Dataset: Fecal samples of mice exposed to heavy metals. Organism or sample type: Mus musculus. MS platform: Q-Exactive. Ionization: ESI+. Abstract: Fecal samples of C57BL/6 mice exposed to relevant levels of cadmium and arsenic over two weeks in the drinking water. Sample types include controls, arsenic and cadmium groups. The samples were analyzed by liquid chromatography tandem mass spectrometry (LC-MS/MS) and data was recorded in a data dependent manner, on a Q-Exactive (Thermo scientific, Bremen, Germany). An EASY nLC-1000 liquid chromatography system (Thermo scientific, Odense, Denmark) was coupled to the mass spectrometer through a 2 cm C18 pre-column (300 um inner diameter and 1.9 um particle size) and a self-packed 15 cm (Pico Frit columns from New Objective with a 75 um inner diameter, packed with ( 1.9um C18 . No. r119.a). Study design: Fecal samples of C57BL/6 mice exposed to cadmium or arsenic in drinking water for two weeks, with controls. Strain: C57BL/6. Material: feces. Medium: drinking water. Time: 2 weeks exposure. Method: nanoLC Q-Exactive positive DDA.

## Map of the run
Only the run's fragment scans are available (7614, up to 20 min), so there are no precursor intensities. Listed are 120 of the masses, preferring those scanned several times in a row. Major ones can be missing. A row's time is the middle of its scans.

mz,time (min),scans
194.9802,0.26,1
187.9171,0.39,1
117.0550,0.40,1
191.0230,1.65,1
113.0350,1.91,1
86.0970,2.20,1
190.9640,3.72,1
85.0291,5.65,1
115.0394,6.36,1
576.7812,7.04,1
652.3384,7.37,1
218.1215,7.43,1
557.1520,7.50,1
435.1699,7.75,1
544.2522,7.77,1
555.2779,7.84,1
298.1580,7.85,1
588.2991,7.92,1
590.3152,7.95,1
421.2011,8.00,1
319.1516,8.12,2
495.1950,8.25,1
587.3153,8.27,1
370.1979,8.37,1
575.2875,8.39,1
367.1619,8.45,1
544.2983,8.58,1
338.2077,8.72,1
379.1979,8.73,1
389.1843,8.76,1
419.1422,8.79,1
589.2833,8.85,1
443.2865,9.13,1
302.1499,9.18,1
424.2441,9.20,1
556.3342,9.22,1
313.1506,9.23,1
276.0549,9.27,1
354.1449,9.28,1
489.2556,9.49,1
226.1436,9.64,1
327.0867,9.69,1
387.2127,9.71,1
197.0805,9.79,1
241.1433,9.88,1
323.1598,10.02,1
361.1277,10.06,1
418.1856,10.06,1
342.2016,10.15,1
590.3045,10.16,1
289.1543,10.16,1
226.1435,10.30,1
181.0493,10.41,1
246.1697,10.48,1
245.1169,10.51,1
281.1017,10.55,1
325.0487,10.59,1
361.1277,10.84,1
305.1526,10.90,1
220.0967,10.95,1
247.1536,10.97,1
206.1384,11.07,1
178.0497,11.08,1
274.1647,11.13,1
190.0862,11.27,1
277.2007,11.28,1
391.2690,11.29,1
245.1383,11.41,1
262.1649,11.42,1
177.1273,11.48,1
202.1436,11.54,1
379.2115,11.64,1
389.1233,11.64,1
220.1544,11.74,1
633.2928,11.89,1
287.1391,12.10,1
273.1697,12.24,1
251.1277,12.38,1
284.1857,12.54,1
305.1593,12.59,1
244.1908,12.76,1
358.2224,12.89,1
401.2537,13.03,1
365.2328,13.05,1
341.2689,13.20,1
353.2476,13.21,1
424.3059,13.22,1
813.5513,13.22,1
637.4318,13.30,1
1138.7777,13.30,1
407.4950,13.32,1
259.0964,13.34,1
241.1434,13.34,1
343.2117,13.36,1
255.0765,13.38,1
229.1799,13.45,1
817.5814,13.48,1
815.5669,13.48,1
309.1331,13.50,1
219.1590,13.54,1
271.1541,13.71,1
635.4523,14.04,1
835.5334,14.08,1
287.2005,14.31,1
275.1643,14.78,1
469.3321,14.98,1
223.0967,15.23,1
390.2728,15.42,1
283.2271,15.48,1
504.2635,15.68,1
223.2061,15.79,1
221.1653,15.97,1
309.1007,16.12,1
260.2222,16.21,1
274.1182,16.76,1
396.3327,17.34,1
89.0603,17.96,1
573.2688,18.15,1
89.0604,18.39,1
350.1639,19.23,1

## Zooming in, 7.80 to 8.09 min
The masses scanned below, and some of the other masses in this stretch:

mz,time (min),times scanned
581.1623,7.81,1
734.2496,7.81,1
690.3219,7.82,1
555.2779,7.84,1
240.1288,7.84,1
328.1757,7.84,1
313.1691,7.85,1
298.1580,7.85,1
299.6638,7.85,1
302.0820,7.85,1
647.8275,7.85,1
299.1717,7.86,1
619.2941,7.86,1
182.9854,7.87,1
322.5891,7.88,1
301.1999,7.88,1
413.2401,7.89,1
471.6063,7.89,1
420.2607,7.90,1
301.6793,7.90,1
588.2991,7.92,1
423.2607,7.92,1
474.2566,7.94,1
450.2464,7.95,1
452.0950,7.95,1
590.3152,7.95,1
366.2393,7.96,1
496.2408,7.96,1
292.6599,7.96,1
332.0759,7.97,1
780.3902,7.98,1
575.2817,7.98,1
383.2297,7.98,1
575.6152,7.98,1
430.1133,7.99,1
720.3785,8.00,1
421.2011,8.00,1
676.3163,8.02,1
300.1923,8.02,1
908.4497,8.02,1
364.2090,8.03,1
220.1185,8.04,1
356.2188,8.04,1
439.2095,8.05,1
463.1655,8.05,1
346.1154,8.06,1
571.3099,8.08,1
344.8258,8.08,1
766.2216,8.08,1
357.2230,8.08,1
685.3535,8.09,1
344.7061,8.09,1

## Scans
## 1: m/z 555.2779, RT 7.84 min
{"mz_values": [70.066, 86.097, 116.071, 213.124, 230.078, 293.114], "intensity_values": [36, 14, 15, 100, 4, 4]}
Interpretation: Tentative composition C24H39N6O9+.
Annotated peaks:
- 293.114: C14H17N2O5+
- 213.124: C10H17N2O3+
- 116.071: C5H10NO2+
- 86.097: C5H12N+
- 70.066: C4H8N+

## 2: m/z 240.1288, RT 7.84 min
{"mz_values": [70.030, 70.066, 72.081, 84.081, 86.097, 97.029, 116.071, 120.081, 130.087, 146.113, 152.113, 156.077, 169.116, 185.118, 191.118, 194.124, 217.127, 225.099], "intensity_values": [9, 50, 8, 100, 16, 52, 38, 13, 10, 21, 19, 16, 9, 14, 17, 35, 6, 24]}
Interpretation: Precursor loses CH2O2 to 194.124. Low-mass fragments fit 86.097 C5H12N+, 84.081 C5H10N+, 72.081 C4H10N+, 70.066 C4H8N+.

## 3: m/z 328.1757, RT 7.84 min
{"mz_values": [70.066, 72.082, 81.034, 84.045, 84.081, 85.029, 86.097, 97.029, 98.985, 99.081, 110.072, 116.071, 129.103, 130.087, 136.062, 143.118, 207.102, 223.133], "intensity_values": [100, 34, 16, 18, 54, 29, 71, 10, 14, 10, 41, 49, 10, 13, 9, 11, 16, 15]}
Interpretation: Low-mass fragments fit 116.071 C5H10NO2+, 99.081 C6H11O+, 97.029 C5H5O2+, 86.097 C5H12N+, 85.029 C4H5O2+, 84.081 C5H10N+, 84.045 C4H6NO+, 81.034 C5H5O+, 72.082 C4H10N+, 70.066 C4H8N+.

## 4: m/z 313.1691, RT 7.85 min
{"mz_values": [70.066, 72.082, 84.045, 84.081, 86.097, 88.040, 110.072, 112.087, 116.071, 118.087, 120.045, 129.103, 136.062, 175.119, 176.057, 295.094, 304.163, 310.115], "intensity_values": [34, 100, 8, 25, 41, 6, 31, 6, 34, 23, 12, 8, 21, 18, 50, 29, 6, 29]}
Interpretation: Low-mass fragments fit 118.087 C5H12NO2+, 116.071 C5H10NO2+, 88.040 C3H6NO2+, 86.097 C5H12N+, 84.081 C5H10N+, 84.045 C4H6NO+, 72.082 C4H10N+, 70.066 C4H8N+.

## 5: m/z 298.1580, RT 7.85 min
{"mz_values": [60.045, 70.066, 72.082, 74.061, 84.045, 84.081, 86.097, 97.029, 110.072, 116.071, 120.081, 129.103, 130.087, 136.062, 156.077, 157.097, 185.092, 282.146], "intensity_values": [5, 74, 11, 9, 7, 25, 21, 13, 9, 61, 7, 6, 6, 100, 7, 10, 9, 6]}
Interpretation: Low-mass fragments fit 156.077 C6H10N3O2+, 120.081 C8H10N+, 116.071 C5H10NO2+, 97.029 C5H5O2+, 86.097 C5H12N+, 84.081 C5H10N+, 84.045 C4H6NO+, 74.061 C3H8NO+, 72.082 C4H10N+, 70.066 C4H8N+.

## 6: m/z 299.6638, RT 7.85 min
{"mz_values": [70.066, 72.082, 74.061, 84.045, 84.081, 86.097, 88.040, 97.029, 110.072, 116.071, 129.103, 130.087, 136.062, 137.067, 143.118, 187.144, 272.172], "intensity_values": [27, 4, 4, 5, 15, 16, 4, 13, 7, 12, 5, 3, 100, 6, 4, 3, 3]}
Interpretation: Low-mass fragments fit 97.029 C5H5O2+, 86.097 C5H12N+, 84.081 C5H10N+, 70.066 C4H8N+.

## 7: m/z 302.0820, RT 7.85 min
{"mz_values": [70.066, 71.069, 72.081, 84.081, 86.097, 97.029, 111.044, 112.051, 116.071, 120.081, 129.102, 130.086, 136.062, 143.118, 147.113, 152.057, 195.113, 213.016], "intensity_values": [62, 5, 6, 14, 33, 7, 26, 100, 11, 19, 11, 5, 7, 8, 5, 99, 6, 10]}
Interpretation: Low-mass fragments fit 120.081 C8H10N+, 116.071 C5H10NO2+, 112.051 C4H6N3O+, 86.097 C5H12N+, 84.081 C5H10N+, 72.081 C4H10N+, 70.066 C4H8N+.

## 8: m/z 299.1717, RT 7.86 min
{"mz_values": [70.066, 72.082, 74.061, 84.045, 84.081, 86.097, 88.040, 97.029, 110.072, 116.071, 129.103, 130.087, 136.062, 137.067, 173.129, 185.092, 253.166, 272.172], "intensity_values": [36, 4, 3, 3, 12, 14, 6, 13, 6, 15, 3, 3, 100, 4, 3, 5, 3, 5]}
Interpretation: Low-mass fragments fit 116.071 C5H10NO2+, 97.029 C5H5O2+, 88.040 C3H6NO2+, 86.097 C5H12N+, 84.081 C5H10N+, 70.066 C4H8N+.

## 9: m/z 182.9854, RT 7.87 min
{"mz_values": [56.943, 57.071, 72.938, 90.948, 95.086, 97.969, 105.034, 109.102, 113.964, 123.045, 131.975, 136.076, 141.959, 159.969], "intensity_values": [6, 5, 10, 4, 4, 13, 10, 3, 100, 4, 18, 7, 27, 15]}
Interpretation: Likely inorganic or metal-containing ion.

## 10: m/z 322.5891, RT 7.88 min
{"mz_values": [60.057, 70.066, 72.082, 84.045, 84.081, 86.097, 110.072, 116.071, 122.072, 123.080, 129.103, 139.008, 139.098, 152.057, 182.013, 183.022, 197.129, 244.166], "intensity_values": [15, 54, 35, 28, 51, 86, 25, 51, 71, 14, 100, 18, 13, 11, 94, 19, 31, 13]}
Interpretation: Low-mass fragments fit 122.072 C6H8N3+, 116.071 C5H10NO2+, 86.097 C5H12N+, 84.081 C5H10N+, 84.045 C4H6NO+, 72.082 C4H10N+, 70.066 C4H8N+.

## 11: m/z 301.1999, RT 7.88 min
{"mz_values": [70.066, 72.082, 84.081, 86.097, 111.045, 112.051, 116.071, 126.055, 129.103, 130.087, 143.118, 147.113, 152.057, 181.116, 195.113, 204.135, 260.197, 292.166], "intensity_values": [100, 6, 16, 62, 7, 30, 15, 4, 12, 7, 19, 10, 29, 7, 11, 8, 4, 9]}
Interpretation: Low-mass fragments fit 112.051 C4H6N3O+, 86.097 C5H12N+, 84.081 C5H10N+, 72.082 C4H10N+, 70.066 C4H8N+.

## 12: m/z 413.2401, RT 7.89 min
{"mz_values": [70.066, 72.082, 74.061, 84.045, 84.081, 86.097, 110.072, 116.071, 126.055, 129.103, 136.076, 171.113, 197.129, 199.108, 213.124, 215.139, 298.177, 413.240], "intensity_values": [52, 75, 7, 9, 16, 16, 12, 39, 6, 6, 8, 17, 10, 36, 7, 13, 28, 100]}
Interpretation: Low-mass fragments fit 116.071 C5H10NO2+, 86.097 C5H12N+, 84.081 C5H10N+, 84.045 C4H6NO+, 74.061 C3H8NO+, 72.082 C4H10N+, 70.066 C4H8N+. Ranked ion formulas (unconfirmed): C19H33N4O6+, score 0.45.

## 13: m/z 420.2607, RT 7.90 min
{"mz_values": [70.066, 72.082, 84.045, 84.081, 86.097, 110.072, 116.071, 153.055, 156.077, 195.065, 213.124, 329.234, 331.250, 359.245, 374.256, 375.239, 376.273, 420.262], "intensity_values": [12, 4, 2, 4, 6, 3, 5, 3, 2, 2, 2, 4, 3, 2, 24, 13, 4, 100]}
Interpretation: Precursor loses CO2 to 376.273, CH3NO to 375.239, CH2O2 to 374.256. Ranked ion formulas (unconfirmed): C20H38NO8+, score 0.73; C21H34N5O4+, score 0.26. Assuming C20H38NO8+: peaks explained: 376.273 C19H38NO6+, 375.239 C19H35O7+, 374.256 C19H36NO6+, 359.245 C19H35O6+, 331.250 C18H35O5+, 329.234 C18H33O5+, 195.065 C10H11O4+, 153.055 C8H9O3+, 116.071 C5H10NO2+, 86.097 C5H12N+, 84.081 C5H10N+, 84.045 C4H6NO+, 72.082 C4H10N+, 70.066 C4H8N+.

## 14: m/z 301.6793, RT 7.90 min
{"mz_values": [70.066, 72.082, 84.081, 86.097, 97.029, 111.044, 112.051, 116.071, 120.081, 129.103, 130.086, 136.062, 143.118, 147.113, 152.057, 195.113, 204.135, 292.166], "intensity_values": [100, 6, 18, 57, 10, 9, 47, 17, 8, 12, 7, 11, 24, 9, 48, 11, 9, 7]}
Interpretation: Low-mass fragments fit 97.029 C5H5O2+, 86.097 C5H12N+, 84.081 C5H10N+, 72.082 C4H10N+, 70.066 C4H8N+.

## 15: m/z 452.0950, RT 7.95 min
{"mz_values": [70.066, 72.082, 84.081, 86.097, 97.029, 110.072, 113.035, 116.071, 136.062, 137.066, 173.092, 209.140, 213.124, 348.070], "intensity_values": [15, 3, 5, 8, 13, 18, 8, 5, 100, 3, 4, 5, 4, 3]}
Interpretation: Tentative composition C15H20N5NaO8P+. Another ion of the same compound would help confirm this.
Annotated peaks:
- 209.140: C10H17N4O+
- 116.071: C5H10NO2+
- 113.035: C4H5N2O2+
- 110.072: C5H8N3+
- 97.029: C5H5O2+
- 86.097: C5H12N+
- 84.081: C5H10N+
- 70.066: C4H8N+

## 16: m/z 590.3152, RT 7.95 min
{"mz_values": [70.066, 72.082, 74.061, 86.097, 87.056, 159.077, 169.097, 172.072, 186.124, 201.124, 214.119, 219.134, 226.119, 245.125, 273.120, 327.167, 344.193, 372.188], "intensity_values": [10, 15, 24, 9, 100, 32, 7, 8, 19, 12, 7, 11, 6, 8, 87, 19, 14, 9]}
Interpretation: Low-mass fragments fit 172.072 C6H10N3O3+, 159.077 C6H11N2O3+, 87.056 C3H7N2O+, 86.097 C5H12N+, 74.061 C3H8NO+, 72.082 C4H10N+, 70.066 C4H8N+.

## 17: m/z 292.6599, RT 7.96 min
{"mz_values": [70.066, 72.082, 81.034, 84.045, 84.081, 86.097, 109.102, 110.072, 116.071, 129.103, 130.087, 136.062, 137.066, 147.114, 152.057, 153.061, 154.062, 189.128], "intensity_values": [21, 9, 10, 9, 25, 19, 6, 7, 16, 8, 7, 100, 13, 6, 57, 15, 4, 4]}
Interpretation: Low-mass fragments fit 86.097 C5H12N+, 84.081 C5H10N+, 84.045 C4H6NO+, 81.034 C5H5O+, 72.082 C4H10N+, 70.066 C4H8N+.

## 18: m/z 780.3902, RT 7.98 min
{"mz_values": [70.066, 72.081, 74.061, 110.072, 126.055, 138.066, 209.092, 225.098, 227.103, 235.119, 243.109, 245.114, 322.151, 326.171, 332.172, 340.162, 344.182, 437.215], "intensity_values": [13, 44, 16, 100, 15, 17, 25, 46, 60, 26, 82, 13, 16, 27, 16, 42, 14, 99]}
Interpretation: Tentative composition C34H54N9O12+.
Annotated peaks:
- 227.103: C10H15N2O4+
- 209.092: C10H13N2O3+
- 138.066: C6H8N3O+
- 126.055: C6H8NO2+
- 110.072: C5H8N3+
- 74.061: C3H8NO+
- 72.081: C4H10N+
- 70.066: C4H8N+
Structure candidates for C34H53N9O12 [M+H]+, most likely first:
- CC(=O)NC(C(=O)NC(C(=O)NC(C(=O)N1CCCC1C(=O)N1CCCC1C(=O)NC(Cc1cnc[nH]1)C(=O)NC(CO)C(=O)O)C(C)C)C(C)O)C(C)O (in silico), p=0.16
- something else, p=0.84

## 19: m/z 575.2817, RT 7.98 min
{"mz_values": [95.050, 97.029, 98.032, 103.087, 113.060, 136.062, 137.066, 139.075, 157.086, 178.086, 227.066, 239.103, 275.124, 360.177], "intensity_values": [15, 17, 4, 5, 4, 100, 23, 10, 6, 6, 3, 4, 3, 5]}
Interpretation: Low-mass fragments fit 103.087 C4H11N2O+, 95.050 C6H7O+. Ranked ion formulas (unconfirmed): C26H43N2O12+, score 0.18.

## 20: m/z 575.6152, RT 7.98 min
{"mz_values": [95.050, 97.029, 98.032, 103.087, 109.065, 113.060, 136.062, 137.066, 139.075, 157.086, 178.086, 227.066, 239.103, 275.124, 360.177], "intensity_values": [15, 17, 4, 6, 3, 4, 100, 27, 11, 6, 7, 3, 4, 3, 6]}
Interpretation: Low-mass fragments fit 103.087 C4H11N2O+, 95.050 C6H7O+.

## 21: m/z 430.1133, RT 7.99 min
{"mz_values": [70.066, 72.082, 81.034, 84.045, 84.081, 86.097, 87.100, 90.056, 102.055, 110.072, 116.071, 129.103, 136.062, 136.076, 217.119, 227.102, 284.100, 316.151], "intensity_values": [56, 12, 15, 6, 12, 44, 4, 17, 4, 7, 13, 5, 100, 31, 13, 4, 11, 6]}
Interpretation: Tentative composition C15H21N5O8P+.
Annotated peaks:
- 284.100: C10H14N5O5+
- 217.119: C9H17N2O4+
- 129.103: C6H13N2O+
- 116.071: C5H10NO2+
- 110.072: C5H8N3+
- 102.055: C4H8NO2+
- 90.056: C3H8NO2+
- 86.097: C5H12N+
- 84.081: C5H10N+
- 84.045: C4H6NO+
- 81.034: C5H5O+
- 72.082: C4H10N+
- 70.066: C4H8N+

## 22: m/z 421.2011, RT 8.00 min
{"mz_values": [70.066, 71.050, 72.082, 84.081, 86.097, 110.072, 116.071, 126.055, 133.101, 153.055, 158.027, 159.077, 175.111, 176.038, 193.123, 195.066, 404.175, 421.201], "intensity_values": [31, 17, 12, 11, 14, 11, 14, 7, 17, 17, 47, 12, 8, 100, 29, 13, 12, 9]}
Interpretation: Tentative composition C22H25N6O3+. Another ion of the same compound would help confirm this.
Annotated peaks:
- 421.201: C22H25N6O3+ precursor
- 404.175: C22H22N5O3+
- 195.066: C8H9N3O3+•
- 193.123: C12H17O2+
- 159.077: C6H11N2O3+
- 153.055: C8H9O3+
- 133.101: C10H13+
- 126.055: C6H8NO2+
- 116.071: C5H10NO2+
- 110.072: C5H8N3+
- 86.097: C5H12N+
- 84.081: C5H10N+
- 72.082: C4H10N+
- 71.050: C4H7O+
- 70.066: C4H8N+

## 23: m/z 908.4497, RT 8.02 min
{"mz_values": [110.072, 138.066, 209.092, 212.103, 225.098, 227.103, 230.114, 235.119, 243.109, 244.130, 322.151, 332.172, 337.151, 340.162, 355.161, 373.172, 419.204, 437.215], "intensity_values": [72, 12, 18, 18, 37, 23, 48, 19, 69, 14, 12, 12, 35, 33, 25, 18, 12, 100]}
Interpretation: Low-mass fragments fit 138.066 C6H8N3O+.

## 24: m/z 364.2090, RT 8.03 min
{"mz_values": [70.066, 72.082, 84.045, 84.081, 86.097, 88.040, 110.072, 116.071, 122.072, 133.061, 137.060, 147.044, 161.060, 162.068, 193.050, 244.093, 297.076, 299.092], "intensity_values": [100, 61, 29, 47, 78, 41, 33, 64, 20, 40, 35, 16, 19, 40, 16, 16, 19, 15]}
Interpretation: Low-mass fragments fit 122.072 C6H8N3+, 116.071 C5H10NO2+, 88.040 C3H6NO2+, 86.097 C5H12N+, 84.081 C5H10N+, 84.045 C4H6NO+, 72.082 C4H10N+, 70.066 C4H8N+. Ranked ion formulas (unconfirmed): C15H30N3O7+, score 0.09.

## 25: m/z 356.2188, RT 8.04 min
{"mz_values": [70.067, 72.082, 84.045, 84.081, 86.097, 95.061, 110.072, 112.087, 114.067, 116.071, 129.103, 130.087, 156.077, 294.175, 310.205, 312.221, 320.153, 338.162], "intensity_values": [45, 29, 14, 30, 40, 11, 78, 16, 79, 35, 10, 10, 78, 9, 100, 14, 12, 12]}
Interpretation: Low-mass fragments fit 156.077 C6H10N3O2+, 116.071 C5H10NO2+, 114.067 C4H8N3O+, 95.061 C5H7N2+, 86.097 C5H12N+, 84.081 C5H10N+, 84.045 C4H6NO+.

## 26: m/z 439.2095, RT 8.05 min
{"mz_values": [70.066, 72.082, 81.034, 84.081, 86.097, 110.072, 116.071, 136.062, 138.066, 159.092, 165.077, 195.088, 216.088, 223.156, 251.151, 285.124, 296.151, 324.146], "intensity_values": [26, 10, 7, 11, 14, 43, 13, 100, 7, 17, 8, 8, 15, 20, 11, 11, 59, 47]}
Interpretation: Likely NC(Cc1cnc[nH]1)C(=O)NC(Cc1c[nH]c2ccccc12)C(=O)N1CCCC1C(=O)O or a close isomer (C22H26N6O4, [M+H]+). Class: Carboxylic acids and derivatives.
Annotated peaks:
- 324.146: C17H18N5O2+
- 296.151: C16H18N5O+
- 285.124: C16H17N2O3+
- 251.151: C12H19N4O2+
- 223.156: C11H19N4O+
- 216.088: C10H10N5O+
- 195.088: C8H11N4O2+
- 165.077: C7H9N4O+
- 159.092: C10H11N2+
- 116.071: C5H10NO2+
- 110.072: C5H8N3+
- 86.097: C5H12N+
- 84.081: C5H10N+
- 81.034: C5H5O+
- 72.082: C4H10N+
- 70.066: C4H8N+

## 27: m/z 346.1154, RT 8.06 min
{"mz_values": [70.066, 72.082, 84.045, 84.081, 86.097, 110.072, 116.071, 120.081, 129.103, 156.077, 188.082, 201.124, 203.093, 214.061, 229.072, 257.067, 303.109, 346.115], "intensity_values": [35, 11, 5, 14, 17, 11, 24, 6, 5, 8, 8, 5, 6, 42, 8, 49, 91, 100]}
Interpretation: Low-mass fragments fit 156.077 C6H10N3O2+, 120.081 C8H10N+, 116.071 C5H10NO2+, 86.097 C5H12N+, 84.081 C5H10N+, 84.045 C4H6NO+, 72.082 C4H10N+, 70.066 C4H8N+. Ranked ion formulas (unconfirmed): C15H16N5O5+, score 0.21.

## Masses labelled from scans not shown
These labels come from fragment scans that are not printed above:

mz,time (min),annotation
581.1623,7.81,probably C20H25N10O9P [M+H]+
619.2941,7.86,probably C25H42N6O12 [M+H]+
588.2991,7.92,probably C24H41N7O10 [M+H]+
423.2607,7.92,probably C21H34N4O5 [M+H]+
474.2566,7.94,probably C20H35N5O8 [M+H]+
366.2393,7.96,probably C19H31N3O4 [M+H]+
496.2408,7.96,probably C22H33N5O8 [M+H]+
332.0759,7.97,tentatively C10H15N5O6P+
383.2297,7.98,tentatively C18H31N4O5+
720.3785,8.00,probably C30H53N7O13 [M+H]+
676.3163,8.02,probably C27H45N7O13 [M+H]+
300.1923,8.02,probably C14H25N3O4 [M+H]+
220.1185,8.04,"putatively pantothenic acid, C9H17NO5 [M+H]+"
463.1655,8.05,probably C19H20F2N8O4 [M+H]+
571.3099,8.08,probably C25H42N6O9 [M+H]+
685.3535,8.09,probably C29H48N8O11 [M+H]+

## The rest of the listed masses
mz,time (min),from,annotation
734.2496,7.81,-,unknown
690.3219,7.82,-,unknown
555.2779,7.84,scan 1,tentatively C24H39N6O9+
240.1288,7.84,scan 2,unknown
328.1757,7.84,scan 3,unknown
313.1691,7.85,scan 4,unknown
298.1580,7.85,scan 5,unknown
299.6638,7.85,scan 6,unknown
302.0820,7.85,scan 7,unknown
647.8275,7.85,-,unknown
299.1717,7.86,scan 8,unknown
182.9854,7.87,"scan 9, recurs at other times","probably an inorganic or metal-containing ion (perhaps background, or a peak's tail)"
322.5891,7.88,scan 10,unknown
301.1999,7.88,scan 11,unknown
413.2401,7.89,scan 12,unknown
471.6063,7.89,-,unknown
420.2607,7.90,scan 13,unknown
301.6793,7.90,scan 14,unknown
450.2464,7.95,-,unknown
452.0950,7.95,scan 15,tentatively C15H20N5NaO8P+
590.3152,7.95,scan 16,unknown
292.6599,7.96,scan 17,unknown
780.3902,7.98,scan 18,tentatively C34H54N9O12+
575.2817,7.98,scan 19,unknown
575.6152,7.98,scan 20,unknown
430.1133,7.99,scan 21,tentatively C15H21N5O8P+
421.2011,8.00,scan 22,tentatively C22H25N6O3+
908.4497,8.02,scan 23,unknown
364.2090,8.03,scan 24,unknown
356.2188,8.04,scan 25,unknown
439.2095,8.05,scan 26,"likely NC(Cc1cnc[nH]1)C(=O)NC(Cc1c[nH]c2ccccc12)C(=O)N1CCCC1C(=O)O or an isomer, C22H26N6O4 [M+H]+"
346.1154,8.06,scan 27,unknown
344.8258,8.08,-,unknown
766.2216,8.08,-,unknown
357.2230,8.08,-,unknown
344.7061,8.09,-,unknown